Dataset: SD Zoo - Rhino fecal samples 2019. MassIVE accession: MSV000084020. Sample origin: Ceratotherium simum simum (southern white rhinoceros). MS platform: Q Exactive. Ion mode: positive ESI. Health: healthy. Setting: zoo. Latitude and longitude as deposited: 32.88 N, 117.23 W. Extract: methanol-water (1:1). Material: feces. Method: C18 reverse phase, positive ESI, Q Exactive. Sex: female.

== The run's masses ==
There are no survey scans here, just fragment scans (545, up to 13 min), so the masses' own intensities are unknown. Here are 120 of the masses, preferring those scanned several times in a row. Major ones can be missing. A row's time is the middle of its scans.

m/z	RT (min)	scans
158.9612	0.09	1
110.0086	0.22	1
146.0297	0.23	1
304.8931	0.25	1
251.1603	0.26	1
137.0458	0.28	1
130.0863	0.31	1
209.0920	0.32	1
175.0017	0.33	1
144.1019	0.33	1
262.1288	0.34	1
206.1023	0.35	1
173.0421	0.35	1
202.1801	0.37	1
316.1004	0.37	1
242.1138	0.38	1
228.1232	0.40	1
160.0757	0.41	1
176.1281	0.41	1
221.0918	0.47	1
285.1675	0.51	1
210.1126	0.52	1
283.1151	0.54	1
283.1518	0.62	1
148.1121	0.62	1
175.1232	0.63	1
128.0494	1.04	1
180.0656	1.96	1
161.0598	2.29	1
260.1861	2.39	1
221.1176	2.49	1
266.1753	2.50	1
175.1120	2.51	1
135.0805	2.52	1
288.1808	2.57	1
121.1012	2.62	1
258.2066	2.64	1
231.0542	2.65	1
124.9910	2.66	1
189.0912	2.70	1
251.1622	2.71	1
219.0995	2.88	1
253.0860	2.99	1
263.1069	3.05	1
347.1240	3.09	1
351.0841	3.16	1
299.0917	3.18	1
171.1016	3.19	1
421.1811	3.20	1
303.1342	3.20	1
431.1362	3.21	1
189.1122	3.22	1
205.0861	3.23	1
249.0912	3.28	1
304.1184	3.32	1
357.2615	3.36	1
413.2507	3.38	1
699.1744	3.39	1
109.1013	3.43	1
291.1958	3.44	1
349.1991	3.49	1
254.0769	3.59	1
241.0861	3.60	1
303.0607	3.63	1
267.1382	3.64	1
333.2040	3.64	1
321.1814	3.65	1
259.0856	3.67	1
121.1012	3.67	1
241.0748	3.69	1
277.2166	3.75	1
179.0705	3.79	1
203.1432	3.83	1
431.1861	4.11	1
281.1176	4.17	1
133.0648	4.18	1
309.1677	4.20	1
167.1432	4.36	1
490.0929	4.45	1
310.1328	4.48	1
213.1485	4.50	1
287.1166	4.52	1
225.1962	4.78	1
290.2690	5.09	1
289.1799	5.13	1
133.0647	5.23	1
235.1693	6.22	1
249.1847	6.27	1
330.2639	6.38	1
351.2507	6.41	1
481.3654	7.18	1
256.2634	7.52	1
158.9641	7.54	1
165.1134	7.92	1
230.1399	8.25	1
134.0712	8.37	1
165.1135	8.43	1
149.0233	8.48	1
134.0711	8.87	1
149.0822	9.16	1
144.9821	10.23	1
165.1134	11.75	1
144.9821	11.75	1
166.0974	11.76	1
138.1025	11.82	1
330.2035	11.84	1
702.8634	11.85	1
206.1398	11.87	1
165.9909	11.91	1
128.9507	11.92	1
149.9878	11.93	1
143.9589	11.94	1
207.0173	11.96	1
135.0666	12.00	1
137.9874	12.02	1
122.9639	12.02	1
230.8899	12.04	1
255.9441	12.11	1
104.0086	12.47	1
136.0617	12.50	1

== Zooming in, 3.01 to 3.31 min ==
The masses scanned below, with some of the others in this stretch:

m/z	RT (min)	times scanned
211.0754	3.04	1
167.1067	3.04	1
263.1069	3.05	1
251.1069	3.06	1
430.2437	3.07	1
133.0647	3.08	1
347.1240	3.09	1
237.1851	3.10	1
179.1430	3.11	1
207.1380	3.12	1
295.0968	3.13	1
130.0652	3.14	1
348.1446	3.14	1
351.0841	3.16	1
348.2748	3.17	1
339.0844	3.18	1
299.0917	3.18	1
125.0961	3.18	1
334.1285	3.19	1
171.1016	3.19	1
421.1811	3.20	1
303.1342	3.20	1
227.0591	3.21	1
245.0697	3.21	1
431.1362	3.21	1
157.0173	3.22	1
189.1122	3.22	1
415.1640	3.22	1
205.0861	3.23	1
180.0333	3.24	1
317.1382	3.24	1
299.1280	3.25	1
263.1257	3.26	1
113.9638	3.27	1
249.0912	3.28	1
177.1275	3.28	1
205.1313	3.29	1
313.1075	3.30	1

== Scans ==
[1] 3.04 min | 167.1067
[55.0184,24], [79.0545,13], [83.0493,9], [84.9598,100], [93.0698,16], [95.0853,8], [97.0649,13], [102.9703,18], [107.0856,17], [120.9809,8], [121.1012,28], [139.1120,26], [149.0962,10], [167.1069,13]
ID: Ion formula C10H15O2+; adduct and structure open. (p = 0.99).
Peak assignments:
167.1069 = C10H15O2+ (precursor)
149.0962 = C10H13O+ (loss of H2O)
139.1120 = C9H15O+ (loss of CO)
121.1012 = C9H13+ (loss of CH2O2)
107.0856 = C8H11+ (loss of C2H4O2)
97.0649 = C6H9O+ (loss of C4H6O)
95.0853 = C7H11+ (loss of C3H4O2)
93.0698 = C7H9+ (loss of C3H6O2)
83.0493 = C5H7O+ (loss of C5H8O)
79.0545 = C6H7+ (loss of C4H8O2)
55.0184 = C3H3O+

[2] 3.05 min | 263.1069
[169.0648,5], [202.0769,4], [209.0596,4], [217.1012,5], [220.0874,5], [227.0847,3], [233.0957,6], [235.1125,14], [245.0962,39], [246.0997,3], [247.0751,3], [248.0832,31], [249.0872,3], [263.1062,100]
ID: Ion C18H15O2+, likely [M+H]+ of C18H14O2; structure open. (p = 0.71).
Peak assignments:
263.1062 = C18H15O2+ (precursor)
248.0832 = C17H12O2+•
247.0751 = C17H11O2+ (loss of CH4)
245.0962 = C18H13O+ (loss of H2O)
235.1125 = C17H15O+ (loss of CO)
233.0957 = C17H13O+ (loss of CH2O)
217.1012 = C17H13+ (loss of CH2O2)
209.0596 = C14H9O2+ (loss of C4H6)
169.0648 = C12H9O+ (loss of C6H6O)

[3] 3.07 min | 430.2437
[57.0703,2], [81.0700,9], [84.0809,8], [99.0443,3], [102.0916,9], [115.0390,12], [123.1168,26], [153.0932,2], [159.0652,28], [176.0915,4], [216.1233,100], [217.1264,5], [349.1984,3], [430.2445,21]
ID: Likely COC(=O)CCC(=O)OCCN1C(C)(C)CC(OC(=O)CCC(=O)OC)CC1(C)C (C21H35NO8, [M+H]+). (p = 0.78). Likely class: Carboxylic acids and derivatives.
Peak assignments:
430.2445 = C21H36NO8+ (precursor)
216.1233 = C10H18NO4+
159.0652 = C7H11O4+ (piece *CCOC(=O)CCC(=O)OC)
123.1168 = C9H15+
115.0390 = C5H7O3+ (piece *C(=O)CCC(=O)OC)
102.0916 = C5H12NO+
84.0809 = C5H10N+ tetrahydropyridinium (piperidine type)
81.0700 = C6H9+
Chance of each structure for C21H35NO8 [M+H]+:
COC(=O)CCC(=O)OCCN1C(C)(C)CC(OC(=O)CCC(=O)OC)CC1(C)C, p=78%
something else, p=22%

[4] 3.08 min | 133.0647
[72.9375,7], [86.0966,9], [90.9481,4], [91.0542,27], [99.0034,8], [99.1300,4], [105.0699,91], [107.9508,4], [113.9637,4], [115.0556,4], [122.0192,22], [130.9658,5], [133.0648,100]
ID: Neutral losses: CO to 105.0699, C2H2O to 91.0542. Small ions: 105.0699 C8H9+, 91.0542 C7H7+, 86.0966 C5H12N+.

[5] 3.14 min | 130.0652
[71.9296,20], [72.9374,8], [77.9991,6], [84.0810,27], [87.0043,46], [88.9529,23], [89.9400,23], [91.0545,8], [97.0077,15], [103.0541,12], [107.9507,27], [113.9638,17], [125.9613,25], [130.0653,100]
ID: Tentative composition C9H8N+. Much of the strong signal is not assigned to this ion.

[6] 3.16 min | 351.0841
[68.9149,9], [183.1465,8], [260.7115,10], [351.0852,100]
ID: Tentative composition C18H16NaO6+.

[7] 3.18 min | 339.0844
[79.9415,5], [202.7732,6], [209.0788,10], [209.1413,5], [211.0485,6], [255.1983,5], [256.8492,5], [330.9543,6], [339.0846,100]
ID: Tentative composition C17H16NaO6+. This scan alone may not settle the call.

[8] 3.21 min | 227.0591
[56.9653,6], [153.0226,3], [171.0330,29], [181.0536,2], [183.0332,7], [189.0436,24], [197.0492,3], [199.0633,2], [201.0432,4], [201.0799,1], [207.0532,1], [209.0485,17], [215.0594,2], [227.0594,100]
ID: Reads as metal adduct ion. (p = 0.97)

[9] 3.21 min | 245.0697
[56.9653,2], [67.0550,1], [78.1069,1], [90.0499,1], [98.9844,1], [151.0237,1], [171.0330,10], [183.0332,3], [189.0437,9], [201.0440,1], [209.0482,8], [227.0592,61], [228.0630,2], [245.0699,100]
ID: Reads as metal adduct ion. (p = 0.92)

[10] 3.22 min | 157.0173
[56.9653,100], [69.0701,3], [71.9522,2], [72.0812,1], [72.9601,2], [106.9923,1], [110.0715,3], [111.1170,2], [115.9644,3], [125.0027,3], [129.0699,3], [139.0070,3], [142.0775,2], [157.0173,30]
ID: Reads as inorganic or metal-containing ion. (p = 0.80)

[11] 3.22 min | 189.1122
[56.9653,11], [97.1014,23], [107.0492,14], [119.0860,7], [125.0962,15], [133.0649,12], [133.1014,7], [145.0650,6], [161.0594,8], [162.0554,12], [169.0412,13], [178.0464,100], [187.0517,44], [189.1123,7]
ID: Ion formula C9H17O4+; adduct and structure open. This scan alone may not settle the call. Much of the strong signal is not assigned to this ion.

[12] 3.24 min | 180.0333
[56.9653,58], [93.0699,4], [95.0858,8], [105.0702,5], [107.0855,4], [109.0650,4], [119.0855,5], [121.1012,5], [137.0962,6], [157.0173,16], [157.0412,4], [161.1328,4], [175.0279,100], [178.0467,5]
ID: Reads as calcium adduct ion (CaC7H10NO2+). (p = 0.60)

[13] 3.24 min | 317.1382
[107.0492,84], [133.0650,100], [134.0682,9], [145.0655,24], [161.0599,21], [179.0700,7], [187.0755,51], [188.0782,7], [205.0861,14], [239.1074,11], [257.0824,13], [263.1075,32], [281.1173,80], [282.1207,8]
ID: Ion formula C18H21O5+; adduct and structure open. (p = 1.00).
Peak assignments:
281.1173 = C18H17O3+ (loss of 2 H2O)
263.1075 = C18H15O2+ (loss of 3 H2O)
239.1074 = C16H15O2+ (loss of C2H6O3)
205.0861 = C12H13O3+
187.0755 = C12H11O2+
179.0700 = C10H11O3+
161.0599 = C10H9O2+
145.0655 = C10H9O+
133.0650 = C9H9O+
107.0492 = C7H7O+

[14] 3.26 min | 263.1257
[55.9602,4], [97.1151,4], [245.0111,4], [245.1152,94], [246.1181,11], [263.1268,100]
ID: Tentative composition C13H20NaO4+. (p = 0.54).
Peak assignments:
263.1268 = C13H20NaO4+ (precursor)
245.1152 = C13H18NaO3+ (loss of H2O)

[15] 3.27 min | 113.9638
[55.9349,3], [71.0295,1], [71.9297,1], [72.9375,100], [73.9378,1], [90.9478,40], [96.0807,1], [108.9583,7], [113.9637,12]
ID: Reads as iron adduct ion (FeC2H4NO+). (p = 0.97)

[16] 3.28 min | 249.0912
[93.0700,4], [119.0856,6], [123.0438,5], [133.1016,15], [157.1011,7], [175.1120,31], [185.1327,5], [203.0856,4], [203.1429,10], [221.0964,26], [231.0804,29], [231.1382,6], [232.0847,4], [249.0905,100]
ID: Ion formula C17H13O2+; adduct and structure open.

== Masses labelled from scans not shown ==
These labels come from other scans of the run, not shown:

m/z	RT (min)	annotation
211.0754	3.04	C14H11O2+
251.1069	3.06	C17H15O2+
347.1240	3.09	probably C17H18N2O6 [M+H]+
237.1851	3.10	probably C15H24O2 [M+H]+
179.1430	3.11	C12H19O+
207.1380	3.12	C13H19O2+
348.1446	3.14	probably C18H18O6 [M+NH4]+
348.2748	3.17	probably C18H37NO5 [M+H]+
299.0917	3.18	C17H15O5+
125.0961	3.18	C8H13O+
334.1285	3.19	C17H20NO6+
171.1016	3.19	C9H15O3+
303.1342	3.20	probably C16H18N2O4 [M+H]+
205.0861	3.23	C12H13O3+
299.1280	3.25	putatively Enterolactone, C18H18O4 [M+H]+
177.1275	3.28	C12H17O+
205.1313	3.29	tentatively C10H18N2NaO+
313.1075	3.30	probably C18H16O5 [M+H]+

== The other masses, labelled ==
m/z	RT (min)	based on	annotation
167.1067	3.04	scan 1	C10H15O2+
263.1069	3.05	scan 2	probably C18H14O2 [M+H]+
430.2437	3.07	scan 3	likely COC(=O)CCC(=O)OCCN1C(C)(C)CC(OC(=O)CCC(=O)OC)CC1(C)C, C21H35NO8 [M+H]+, usually a lab contaminant
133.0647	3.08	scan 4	unknown
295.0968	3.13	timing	probably [M+H-2H2O]+ of the molecule that gives 348.1446 (C18H18O6)
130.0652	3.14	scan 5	tentatively C9H8N+ (the spectrum may be mixed)
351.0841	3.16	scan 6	tentatively C18H16NaO6+
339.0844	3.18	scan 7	tentatively C17H16NaO6+
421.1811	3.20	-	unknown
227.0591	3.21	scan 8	probably a metal adduct ion
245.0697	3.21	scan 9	probably a metal adduct ion
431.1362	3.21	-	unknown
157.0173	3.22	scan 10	probably an inorganic or metal-containing ion
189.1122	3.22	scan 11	probably C9H17O4+ (the spectrum may be mixed)
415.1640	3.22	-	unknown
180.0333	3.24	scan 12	probably a calcium adduct ion
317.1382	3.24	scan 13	C18H21O5+
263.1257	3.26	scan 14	tentatively C13H20NaO4+
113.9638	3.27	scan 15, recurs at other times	probably an iron adduct ion (perhaps background, or a peak's tail)
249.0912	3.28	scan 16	probably C17H13O2+

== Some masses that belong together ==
- At 3.14 min, 2 masses probably come from one molecule, C18H18O6: 348.1446 [M+NH4]+ and 295.0968 [M+H-2H2O]+.